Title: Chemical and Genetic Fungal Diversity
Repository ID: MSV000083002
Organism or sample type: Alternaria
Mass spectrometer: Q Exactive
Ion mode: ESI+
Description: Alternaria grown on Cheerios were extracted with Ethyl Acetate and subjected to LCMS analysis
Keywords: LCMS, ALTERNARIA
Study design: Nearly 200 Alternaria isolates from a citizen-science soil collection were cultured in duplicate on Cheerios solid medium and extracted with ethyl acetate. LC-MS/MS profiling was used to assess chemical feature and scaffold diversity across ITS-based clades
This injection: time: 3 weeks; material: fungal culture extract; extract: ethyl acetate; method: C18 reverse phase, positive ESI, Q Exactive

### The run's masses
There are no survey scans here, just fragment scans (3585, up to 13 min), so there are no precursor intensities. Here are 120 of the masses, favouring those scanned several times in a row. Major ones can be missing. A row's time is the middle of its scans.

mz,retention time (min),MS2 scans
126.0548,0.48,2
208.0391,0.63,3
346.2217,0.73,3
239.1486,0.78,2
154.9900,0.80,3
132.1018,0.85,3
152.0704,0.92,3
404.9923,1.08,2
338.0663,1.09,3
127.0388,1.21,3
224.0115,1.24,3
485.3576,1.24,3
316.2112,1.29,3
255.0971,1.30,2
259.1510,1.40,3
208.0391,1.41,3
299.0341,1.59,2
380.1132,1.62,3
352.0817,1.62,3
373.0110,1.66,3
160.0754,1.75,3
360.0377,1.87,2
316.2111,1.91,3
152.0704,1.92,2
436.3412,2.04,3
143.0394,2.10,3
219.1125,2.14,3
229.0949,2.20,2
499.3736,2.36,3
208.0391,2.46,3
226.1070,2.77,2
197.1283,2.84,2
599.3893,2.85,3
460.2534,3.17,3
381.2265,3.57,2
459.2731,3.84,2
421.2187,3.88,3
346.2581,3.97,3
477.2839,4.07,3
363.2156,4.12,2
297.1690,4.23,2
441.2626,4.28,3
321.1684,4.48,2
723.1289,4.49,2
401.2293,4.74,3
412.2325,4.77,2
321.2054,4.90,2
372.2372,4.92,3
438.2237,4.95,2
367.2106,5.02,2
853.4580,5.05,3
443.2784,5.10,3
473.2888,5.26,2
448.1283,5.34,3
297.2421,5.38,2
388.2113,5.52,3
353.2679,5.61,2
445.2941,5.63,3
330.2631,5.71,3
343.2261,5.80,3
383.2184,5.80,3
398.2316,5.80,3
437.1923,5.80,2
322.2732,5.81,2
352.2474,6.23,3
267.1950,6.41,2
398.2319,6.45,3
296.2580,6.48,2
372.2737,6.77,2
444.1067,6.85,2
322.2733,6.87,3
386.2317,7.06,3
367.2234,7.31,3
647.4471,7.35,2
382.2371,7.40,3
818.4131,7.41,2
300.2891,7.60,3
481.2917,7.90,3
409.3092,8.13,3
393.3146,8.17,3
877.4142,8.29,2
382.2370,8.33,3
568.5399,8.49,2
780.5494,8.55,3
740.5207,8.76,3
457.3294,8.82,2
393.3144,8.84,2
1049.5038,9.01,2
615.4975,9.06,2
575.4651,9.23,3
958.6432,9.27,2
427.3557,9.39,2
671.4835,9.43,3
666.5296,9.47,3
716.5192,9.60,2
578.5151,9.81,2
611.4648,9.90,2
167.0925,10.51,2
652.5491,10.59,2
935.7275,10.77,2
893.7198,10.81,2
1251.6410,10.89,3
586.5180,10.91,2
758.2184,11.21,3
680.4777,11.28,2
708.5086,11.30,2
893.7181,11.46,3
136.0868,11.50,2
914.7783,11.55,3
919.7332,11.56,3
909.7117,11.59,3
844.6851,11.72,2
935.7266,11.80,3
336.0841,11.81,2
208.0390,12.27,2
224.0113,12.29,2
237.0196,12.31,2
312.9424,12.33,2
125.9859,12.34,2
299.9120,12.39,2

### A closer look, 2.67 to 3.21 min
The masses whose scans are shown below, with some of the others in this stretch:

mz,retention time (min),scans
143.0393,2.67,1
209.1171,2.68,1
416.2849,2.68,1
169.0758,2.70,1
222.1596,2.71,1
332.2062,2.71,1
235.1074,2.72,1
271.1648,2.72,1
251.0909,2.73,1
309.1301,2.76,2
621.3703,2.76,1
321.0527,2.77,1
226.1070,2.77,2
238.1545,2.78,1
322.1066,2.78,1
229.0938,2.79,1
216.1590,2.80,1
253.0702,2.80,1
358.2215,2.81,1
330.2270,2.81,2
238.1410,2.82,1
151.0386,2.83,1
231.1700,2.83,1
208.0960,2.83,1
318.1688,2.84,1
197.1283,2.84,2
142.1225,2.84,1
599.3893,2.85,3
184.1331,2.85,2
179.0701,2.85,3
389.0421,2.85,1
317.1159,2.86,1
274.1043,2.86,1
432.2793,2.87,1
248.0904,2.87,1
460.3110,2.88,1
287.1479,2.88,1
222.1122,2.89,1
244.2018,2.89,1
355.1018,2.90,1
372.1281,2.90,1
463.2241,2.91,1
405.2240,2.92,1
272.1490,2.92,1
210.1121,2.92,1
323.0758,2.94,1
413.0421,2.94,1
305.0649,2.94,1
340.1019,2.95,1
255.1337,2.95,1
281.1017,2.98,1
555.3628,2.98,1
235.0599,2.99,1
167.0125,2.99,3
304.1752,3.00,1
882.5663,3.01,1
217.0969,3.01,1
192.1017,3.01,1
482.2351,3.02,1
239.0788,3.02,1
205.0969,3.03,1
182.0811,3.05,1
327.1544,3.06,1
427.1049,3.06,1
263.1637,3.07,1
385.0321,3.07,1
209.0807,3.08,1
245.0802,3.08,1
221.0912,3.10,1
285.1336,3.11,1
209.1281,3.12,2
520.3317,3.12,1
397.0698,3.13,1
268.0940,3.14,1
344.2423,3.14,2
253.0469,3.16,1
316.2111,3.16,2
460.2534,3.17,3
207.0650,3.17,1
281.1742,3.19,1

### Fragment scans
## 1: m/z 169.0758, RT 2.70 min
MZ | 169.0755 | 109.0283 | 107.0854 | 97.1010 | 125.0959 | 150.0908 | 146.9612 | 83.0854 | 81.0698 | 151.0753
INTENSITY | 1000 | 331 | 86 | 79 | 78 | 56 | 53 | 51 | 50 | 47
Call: Small ions: 107.0854 C8H11+, 83.0854 C6H11+, 81.0698 C6H9+.

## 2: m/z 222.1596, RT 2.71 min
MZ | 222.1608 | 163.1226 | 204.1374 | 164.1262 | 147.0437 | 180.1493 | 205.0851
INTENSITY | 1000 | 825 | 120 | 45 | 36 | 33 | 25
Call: Tentative composition C12H20N3O+. Estimated probability 0.63.
Peak formulas, by exact mass: m/z 222.1608 C12H20N3O+ precursor; m/z 163.1226 C10H15N2+

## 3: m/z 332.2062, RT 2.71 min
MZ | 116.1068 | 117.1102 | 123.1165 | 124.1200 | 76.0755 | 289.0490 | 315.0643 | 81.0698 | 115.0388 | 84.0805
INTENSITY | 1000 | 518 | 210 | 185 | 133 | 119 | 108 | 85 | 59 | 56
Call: Tentative composition C16H30NO6+. Estimated probability 0.56.
Peak formulas, by exact mass: m/z 123.1165 C9H15+; m/z 115.0388 C5H7O3+; m/z 81.0698 C6H9+

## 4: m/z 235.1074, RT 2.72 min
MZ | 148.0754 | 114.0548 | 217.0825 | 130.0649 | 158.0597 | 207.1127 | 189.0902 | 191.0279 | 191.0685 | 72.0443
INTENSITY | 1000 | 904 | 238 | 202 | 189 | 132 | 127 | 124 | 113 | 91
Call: Tentatively N-[3-(2-formamidophenyl)-3-oxopropyl]acetamide, CC(=O)NCCC(=O)c1ccccc1NC=O or a related isomer (C12H14N2O3, [M+H]+). Estimated probability 0.50.
Ranked candidates for C12H14N2O3 [M+H]+: N-[3-(2-formamidophenyl)-3-oxopropyl]acetamide, CC(=O)NCCC(=O)c1ccccc1NC=O (0.38); not listed (0.62)
Peak formulas, by exact mass: m/z 207.1127 C11H15N2O2+; m/z 158.0597 C10H8NO+; m/z 148.0754 C9H10NO+; m/z 130.0649 C9H8N+; m/z 114.0548 C5H8NO2+; m/z 72.0443 C3H6NO+

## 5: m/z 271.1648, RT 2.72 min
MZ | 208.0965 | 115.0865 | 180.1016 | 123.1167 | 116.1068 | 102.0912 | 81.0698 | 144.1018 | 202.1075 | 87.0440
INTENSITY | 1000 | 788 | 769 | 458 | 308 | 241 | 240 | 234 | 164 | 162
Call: C13H23N2O4+; most likely C13H19NO4 as [M+NH4]+. No structure assigned. Estimated probability 0.72.
Peak formulas, by exact mass: m/z 208.0965 C11H14NO3+; m/z 202.1075 C9H16NO4+; m/z 180.1016 C10H14NO2+; m/z 144.1018 C7H14NO2+; m/z 123.1167 C9H15+; m/z 116.1068 C6H14NO+; m/z 115.0865 C5H11N2O+; m/z 102.0912 C5H12NO+; m/z 87.0440 C4H7O2+; m/z 81.0698 C6H9+

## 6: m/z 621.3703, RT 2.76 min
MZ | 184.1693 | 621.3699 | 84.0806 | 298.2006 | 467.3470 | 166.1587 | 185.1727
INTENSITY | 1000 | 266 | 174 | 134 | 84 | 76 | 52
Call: Small ions: 166.1587 C11H20N+, 84.0806 C5H10N+. Often a marker: 84.0806 (lysine or pipecolate immonium); isomers are possible.

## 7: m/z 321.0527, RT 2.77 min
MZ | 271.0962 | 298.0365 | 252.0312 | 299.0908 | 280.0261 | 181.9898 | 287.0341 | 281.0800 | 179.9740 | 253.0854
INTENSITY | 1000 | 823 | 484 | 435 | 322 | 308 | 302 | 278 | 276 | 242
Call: Reads as iron adduct ion (FeC13H17N2O4+). A better scan would help confirm this. Estimated probability 0.71.

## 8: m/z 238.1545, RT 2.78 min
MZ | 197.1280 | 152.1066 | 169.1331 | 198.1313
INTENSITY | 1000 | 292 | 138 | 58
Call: Tentative composition C12H20N3O2+. Estimated probability 0.77. Likely class: Carboxylic acids and derivatives.
Peak formulas, by exact mass: m/z 197.1280 C10H17N2O2+; m/z 169.1331 C9H17N2O+; m/z 152.1066 C9H14NO+

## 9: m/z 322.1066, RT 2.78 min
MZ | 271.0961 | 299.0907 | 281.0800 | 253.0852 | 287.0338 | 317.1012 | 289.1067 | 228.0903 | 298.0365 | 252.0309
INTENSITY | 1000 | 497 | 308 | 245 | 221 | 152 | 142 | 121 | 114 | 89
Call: No confident match or formula.

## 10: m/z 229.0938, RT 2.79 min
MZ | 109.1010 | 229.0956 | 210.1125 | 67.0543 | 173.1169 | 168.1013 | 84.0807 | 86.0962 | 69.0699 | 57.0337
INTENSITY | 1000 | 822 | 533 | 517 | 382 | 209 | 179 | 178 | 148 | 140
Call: Tentative composition C11H14N2NaO2+. This ion alone may not settle the call. Estimated probability 0.63.
Peak formulas, by exact mass: m/z 229.0956 C11H14N2NaO2+ precursor; m/z 109.1010 C8H13+; m/z 86.0962 C5H12N+; m/z 84.0807 C5H10N+; m/z 69.0699 C5H9+; m/z 67.0543 C5H7+; m/z 57.0337 C3H5O+

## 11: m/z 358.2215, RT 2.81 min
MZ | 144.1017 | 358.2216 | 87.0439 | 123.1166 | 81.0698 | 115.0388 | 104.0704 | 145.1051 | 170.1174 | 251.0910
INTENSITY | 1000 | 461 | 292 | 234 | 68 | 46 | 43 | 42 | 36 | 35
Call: C18H32NO6+; most likely C18H31NO6 as [M+H]+. No structure assigned. Estimated probability 0.71.
Peak formulas, by exact mass: m/z 358.2216 C18H32NO6+ precursor; m/z 144.1017 C7H14NO2+; m/z 123.1166 C9H15+; m/z 115.0388 C5H7O3+; m/z 104.0704 C4H10NO2+; m/z 87.0439 C4H7O2+; m/z 81.0698 C6H9+

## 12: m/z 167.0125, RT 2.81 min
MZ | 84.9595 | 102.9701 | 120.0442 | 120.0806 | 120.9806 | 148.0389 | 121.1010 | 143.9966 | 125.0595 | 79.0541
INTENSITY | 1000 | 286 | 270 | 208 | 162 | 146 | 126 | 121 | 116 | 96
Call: Reads as calcium adduct ion (CaC5H7N2O2+). A better scan would help confirm this. Estimated probability 0.87.

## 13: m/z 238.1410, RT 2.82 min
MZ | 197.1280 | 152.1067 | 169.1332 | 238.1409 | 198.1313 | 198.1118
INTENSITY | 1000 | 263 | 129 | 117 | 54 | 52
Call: Composition C11H21NNaO3+; not identified further. This ion alone may not settle the call. Much of the strong signal is not assigned to this ion.

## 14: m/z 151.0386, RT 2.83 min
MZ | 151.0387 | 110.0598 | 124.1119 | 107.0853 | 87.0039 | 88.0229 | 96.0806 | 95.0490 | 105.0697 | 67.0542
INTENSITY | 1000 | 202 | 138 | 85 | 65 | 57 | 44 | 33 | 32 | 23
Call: Composition C8H7O3+; not identified further. This ion alone may not settle the call.

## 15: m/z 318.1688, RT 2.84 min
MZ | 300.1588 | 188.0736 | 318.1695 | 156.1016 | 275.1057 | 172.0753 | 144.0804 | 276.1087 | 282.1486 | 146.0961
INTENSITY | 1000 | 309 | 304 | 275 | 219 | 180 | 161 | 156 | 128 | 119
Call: Tentative composition C18H24NO4+. Estimated probability 0.83.
Peak formulas, by exact mass: m/z 318.1695 C18H24NO4+ precursor; m/z 300.1588 C18H22NO3+; m/z 282.1486 C18H20NO2+; m/z 172.0753 C11H10NO+; m/z 156.1016 C8H14NO2+; m/z 146.0961 C10H12N+; m/z 144.0804 C10H10N+

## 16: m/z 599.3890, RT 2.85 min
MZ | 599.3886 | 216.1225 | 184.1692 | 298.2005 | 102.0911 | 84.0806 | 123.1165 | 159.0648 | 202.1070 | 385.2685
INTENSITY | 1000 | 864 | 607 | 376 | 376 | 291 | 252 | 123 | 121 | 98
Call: Tentative composition C31H55N2O9+. Estimated probability 0.67.
Peak formulas, by exact mass: m/z 599.3886 C31H55N2O9+ precursor; m/z 385.2685 C20H37N2O5+; m/z 298.2005 C16H28NO4+; m/z 216.1225 C10H18NO4+; m/z 202.1070 C9H16NO4+; m/z 184.1692 C11H22NO+; m/z 159.0648 C7H11O4+; m/z 123.1165 C9H15+; m/z 102.0911 C5H12NO+; m/z 84.0806 C5H10N+

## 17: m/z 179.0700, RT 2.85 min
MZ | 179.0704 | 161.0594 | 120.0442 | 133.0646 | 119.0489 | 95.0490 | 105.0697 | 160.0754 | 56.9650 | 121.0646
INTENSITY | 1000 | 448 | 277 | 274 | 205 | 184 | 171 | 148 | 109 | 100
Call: C10H11O3+; most likely C10H10O3 as [M+H]+. No structure assigned. Estimated probability 0.86.
Peak formulas, by exact mass: m/z 179.0704 C10H11O3+ precursor; m/z 161.0594 C10H9O2+; m/z 133.0646 C9H9O+; m/z 121.0646 C8H9O+; m/z 119.0489 C8H7O+; m/z 105.0697 C8H9+; m/z 95.0490 C6H7O+

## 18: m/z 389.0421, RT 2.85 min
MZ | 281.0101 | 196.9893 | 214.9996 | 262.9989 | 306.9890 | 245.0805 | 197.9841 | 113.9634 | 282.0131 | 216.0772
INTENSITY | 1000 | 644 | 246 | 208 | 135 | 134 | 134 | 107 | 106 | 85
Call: Reads as iron adduct ion (FeC16H17N2O6+). Estimated probability 0.89.

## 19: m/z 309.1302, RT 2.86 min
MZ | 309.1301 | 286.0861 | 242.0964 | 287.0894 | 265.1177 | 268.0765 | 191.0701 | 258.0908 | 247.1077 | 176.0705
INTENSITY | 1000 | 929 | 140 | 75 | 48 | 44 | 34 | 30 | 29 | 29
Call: Composition C14H22NaO6+; not identified further. This ion alone may not settle the call. Much of the strong signal is not assigned to this ion.

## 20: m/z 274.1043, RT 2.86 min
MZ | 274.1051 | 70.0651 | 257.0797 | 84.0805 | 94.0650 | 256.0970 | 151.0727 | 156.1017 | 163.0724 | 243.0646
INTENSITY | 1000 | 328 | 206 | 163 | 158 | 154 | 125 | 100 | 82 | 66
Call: Tentative composition C13H17NNaO4+. Estimated probability 0.82.
Peak formulas, by exact mass: m/z 274.1051 C13H17NNaO4+ precursor; m/z 163.0724 C8H12NaO2+; m/z 156.1017 C8H14NO2+; m/z 151.0727 C7H12NaO2+; m/z 94.0650 C6H8N+; m/z 84.0805 C5H10N+; m/z 70.0651 C4H8N+

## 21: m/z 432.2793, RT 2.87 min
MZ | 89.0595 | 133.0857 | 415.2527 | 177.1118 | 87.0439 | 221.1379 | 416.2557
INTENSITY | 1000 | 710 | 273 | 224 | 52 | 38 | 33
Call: [M+NH4]+ of C18H38O10, probably Nonaethylene glycol, OCCOCCOCCOCCOCCOCCOCCOCCOCCO. Estimated probability 0.88. Likely class: Organooxygen compounds.
Ranked candidates for C18H38O10 [M+NH4]+: Nonaethylene glycol, OCCOCCOCCOCCOCCOCCOCCOCCOCCO (0.88); not listed (0.12)
Peak formulas, by exact mass: m/z 415.2527 C18H39O10+; m/z 177.1118 C8H17O4+; m/z 133.0857 C6H13O3+; m/z 89.0595 C4H9O2+; m/z 87.0439 C4H7O2+

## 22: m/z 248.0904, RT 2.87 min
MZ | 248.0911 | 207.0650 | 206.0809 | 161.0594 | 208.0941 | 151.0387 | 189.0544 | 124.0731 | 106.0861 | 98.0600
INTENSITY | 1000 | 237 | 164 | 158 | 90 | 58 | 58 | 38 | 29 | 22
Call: Tentative composition C13H14NO4+. A better scan would help confirm this. Estimated probability 0.78.
Peak formulas, by exact mass: m/z 248.0911 C13H14NO4+ precursor; m/z 207.0650 C11H11O4+; m/z 206.0809 C11H12NO3+; m/z 189.0544 C11H9O3+; m/z 161.0594 C10H9O2+; m/z 151.0387 C8H7O3+; m/z 98.0600 C5H8NO+

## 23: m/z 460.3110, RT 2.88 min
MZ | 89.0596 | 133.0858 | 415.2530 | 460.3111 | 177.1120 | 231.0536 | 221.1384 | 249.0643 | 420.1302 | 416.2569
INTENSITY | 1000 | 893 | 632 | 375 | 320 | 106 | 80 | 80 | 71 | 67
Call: [M+NH4]+ of C20H42O10; best candidate, uncertain: PEG-10EO, CCOCCOCCOCCOCCOCCOCCOCCOCCOCCO. Estimated probability 0.54. Likely class: Organooxygen compounds.
Ranked candidates for C20H42O10 [M+NH4]+: PEG-10EO, CCOCCOCCOCCOCCOCCOCCOCCOCCOCCO (0.54); not listed (0.46)
Peak formulas, by exact mass: m/z 460.3111 C20H46NO10+ precursor; m/z 415.2530 C18H39O10+; m/z 221.1384 C10H21O5+; m/z 177.1120 C8H17O4+; m/z 133.0858 C6H13O3+; m/z 89.0596 C4H9O2+

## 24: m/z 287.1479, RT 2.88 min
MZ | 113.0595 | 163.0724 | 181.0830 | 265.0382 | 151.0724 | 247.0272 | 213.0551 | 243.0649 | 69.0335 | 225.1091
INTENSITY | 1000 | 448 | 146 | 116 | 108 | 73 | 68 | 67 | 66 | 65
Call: [M+H]+ of C14H22O6; best candidate, uncertain: C=C(C)C(=O)OCCOCCOCCOC(=O)C(=C)C. A better scan would help confirm this. Estimated probability 0.62.
Ranked candidates for C14H22O6 [M+H]+: C=C(C)C(=O)OCCOCCOCCOC(=O)C(=C)C (0.62); not listed (0.38)
Peak formulas, by exact mass: m/z 113.0595 C6H9O2+; m/z 69.0335 C4H5O+

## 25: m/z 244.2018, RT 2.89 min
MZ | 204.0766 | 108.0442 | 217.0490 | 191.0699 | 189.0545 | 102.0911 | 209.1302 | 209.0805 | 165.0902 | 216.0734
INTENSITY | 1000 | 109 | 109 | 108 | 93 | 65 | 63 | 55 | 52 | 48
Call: Small ions: 102.0911 C5H12NO+.

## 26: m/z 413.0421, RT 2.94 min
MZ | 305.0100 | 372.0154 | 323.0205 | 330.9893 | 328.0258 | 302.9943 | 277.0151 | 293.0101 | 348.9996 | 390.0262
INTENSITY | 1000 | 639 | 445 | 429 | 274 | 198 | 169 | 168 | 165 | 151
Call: Reads as iron adduct ion (FeC18H17N2O6+). Estimated probability 0.66.

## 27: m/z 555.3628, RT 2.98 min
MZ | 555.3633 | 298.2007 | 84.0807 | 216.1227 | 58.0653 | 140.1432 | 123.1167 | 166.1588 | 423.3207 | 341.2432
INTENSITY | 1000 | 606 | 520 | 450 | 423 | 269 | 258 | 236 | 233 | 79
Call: C29H51N2O8+; most likely C29H50N2O8 as [M+H]+. No structure assigned. Estimated probability 0.90.
Peak formulas, by exact mass: m/z 555.3633 C29H51N2O8+ precursor; m/z 423.3207 C24H43N2O4+; m/z 341.2432 C18H33N2O4+; m/z 298.2007 C16H28NO4+; m/z 216.1227 C10H18NO4+; m/z 166.1588 C11H20N+; m/z 140.1432 C9H18N+; m/z 123.1167 C9H15+; m/z 84.0807 C5H10N+; m/z 58.0653 C3H8N+

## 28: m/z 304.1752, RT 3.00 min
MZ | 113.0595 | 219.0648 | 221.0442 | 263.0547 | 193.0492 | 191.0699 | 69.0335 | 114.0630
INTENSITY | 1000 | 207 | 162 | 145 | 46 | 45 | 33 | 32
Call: Tentatively C=C(C)C(=O)OCCOCCOCCOC(=O)C(=C)C or a related isomer (C14H22O6, [M+NH4]+). Estimated probability 0.52. Likely class: Carboxylic acids and derivatives.
Ranked candidates for C14H22O6 [M+NH4]+: C=C(C)C(=O)OCCOCCOCCOC(=O)C(=C)C (0.38); not listed (0.62)
Peak formulas, by exact mass: m/z 191.0699 C11H11O3+; m/z 113.0595 C6H9O2+

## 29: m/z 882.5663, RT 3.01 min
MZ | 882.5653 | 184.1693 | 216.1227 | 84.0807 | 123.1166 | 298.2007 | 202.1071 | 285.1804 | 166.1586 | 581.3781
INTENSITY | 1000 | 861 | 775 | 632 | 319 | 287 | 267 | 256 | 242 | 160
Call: Small ions: 166.1586 C11H20N+, 123.1166 C9H15+, 84.0807 C5H10N+. Often a marker: 84.0807 (lysine or pipecolate immonium); isomers are possible.

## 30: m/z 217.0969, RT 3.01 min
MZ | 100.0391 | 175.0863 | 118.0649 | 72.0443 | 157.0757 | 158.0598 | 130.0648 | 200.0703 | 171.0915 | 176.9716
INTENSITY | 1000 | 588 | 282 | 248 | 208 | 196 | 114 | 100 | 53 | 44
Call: [M+H]+ of C12H12N2O2, probably N-Acetyl-beta-oxotryptamine, CC(=O)NCC(=O)c1c[nH]c2ccccc12. Estimated probability 0.70. Likely class: Indoles and derivatives.
Ranked candidates for C12H12N2O2 [M+H]+: N-Acetyl-beta-oxotryptamine, CC(=O)NCC(=O)c1c[nH]c2ccccc12 (0.70); N-[(1S)-1-(1H-indol-3-yl)-2-oxoethyl]acetamide, CC(=O)NC(C=O)c1c[nH]c2ccccc12 (0.04); not listed (0.26)
Peak formulas, by exact mass: m/z 200.0703 C12H10NO2+; m/z 175.0863 C10H11N2O+; m/z 171.0915 C11H11N2+; m/z 158.0598 C10H8NO+; m/z 157.0757 C10H9N2+; m/z 130.0648 C9H8N+ indolylmethyl (quinolinium); m/z 118.0649 C8H8N+; m/z 100.0391 C4H6NO2+; m/z 72.0443 C3H6NO+

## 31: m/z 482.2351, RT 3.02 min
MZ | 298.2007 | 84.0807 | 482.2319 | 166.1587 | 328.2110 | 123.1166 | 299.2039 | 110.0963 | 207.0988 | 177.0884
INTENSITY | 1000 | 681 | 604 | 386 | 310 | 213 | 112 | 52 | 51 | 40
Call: Small ions: 166.1587 C11H20N+, 123.1166 C9H15+, 110.0963 C7H12N+, 84.0807 C5H10N+. Often a marker: 84.0807 (lysine or pipecolate immonium); isomers are possible. Ranked ion formulas (unconfirmed): C22H37NNaO9+ 0.21.

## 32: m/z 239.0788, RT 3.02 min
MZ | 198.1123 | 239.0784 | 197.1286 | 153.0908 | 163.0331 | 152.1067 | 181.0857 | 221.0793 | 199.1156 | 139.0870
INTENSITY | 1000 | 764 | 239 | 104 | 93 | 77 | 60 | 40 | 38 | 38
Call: Appears at about the same time as scan 30, and the two masses fit one molecule, C12H12N2O2, as [M+H]+ there and [M+Na]+ here. So this ion is probably C12H12N2NaO2+.

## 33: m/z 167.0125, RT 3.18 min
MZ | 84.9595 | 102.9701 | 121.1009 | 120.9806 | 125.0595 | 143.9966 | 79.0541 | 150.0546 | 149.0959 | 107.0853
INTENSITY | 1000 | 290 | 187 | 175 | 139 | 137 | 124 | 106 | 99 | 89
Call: Likely inorganic or metal-containing ion. A better scan would help confirm this. Estimated probability 0.78.

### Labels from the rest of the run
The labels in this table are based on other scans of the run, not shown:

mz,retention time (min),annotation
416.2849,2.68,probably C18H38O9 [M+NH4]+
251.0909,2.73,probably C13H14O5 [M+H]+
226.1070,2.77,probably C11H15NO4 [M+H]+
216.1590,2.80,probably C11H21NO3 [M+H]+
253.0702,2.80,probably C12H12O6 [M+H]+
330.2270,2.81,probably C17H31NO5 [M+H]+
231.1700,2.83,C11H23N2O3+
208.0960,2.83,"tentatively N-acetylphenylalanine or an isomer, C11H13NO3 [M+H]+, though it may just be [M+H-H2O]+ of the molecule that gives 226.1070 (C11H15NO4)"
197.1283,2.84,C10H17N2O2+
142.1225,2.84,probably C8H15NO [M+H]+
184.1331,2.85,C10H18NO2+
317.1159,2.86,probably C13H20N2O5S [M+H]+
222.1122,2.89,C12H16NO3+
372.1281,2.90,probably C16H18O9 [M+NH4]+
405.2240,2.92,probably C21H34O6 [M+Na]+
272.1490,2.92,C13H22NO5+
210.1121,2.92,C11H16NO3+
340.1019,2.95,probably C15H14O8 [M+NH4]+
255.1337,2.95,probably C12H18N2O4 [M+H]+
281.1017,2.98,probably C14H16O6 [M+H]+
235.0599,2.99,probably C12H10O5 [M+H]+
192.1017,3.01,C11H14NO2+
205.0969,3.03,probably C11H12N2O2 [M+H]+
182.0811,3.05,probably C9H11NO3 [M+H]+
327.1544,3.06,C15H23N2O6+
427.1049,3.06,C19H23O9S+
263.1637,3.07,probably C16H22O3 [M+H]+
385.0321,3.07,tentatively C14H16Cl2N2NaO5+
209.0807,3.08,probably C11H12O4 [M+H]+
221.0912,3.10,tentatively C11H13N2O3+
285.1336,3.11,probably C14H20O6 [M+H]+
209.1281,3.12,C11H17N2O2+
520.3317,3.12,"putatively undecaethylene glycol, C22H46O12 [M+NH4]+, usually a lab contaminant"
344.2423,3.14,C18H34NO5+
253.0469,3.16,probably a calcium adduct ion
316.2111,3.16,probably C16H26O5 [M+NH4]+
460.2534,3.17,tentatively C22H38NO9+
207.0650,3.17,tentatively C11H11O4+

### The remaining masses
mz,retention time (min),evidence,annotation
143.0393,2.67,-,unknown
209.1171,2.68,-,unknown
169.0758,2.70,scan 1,unknown
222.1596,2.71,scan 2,tentatively C12H20N3O+
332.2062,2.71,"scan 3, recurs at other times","tentatively C16H30NO6+ (perhaps background, or a peak's tail)"
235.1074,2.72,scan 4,"tentatively N-[3-(2-formamidophenyl)-3-oxopropyl]acetamide or an isomer, C12H14N2O3 [M+H]+"
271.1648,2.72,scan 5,probably C13H19NO4 [M+NH4]+
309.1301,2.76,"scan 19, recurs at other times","probably C14H22NaO6+ (the spectrum may be mixed) (perhaps background, or a peak's tail)"
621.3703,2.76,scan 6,unknown
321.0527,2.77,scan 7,probably an iron adduct ion
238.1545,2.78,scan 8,tentatively C12H20N3O2+
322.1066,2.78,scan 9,unknown
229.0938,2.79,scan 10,tentatively C11H14N2NaO2+
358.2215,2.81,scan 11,probably C18H31NO6 [M+H]+
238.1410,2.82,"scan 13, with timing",probably [M+Na]+ of the molecule that gives 216.1590 (C11H21NO3)
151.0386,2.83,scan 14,probably C8H7O3+
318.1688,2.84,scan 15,tentatively C18H24NO4+
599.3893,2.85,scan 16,tentatively C31H55N2O9+
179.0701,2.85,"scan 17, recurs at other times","probably C10H10O3 [M+H]+ (perhaps background, or a peak's tail)"
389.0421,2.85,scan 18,probably an iron adduct ion
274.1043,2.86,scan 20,tentatively C13H17NNaO4+
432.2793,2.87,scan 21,"likely Nonaethylene glycol, C18H38O10 [M+NH4]+, usually a lab contaminant"
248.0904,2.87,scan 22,tentatively C13H14NO4+
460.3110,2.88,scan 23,"tentatively PEG-10EO, C20H42O10 [M+NH4]+, usually a lab contaminant"
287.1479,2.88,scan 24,"tentatively C=C(C)C(=O)OCCOCCOCCOC(=O)C(=C)C, C14H22O6 [M+H]+, usually a lab contaminant"
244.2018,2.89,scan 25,unknown
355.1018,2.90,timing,probably [M+H]+ of the molecule that gives 372.1281 (C16H18O9)
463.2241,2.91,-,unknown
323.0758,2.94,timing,probably [M+H]+ of the molecule that gives 340.1019 (C15H14O8)
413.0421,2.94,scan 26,probably an iron adduct ion
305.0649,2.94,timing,probably [M+H-H2O]+ of the molecule that gives 340.1019 (C15H14O8)
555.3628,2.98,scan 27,probably C29H50N2O8 [M+H]+
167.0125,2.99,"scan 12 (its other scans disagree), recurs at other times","probably a calcium adduct ion (perhaps background, or a peak's tail)"
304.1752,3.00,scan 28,"tentatively C=C(C)C(=O)OCCOCCOCCOC(=O)C(=C)C or an isomer, C14H22O6 [M+NH4]+, usually a lab contaminant"
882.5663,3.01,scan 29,unknown
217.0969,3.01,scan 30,"likely N-Acetyl-beta-oxotryptamine, C12H12N2O2 [M+H]+"
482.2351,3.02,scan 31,unknown
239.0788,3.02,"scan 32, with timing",probably [M+Na]+ of the molecule that gives 217.0969 (likely N-Acetyl-beta-oxotryptamine)
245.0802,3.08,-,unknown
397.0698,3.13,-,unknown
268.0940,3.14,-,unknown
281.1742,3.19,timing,probably [M+H-H2O]+ of the molecule that gives 316.2111 (C16H26O5)

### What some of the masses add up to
- At 2.80 min, 2 masses probably come from one molecule, C11H21NO3: 216.1590 [M+H]+ and 238.1410 [M+Na]+.
- At 2.90 min, 2 masses probably come from one molecule, C16H18O9: 372.1281 [M+NH4]+ and 355.1018 [M+H]+.
- At 2.95 min, 3 masses probably come from one molecule, C15H14O8: 340.1019 [M+NH4]+, 323.0758 [M+H]+ and 305.0649 [M+H-H2O]+.
- At 3.01 min, 2 masses probably come from one molecule, likely N-Acetyl-beta-oxotryptamine (C12H12N2O2): 217.0969 [M+H]+ and 239.0788 [M+Na]+.
- At 3.16 min, 2 masses probably come from one molecule, C16H26O5: 316.2111 [M+NH4]+ and 281.1742 [M+H-H2O]+.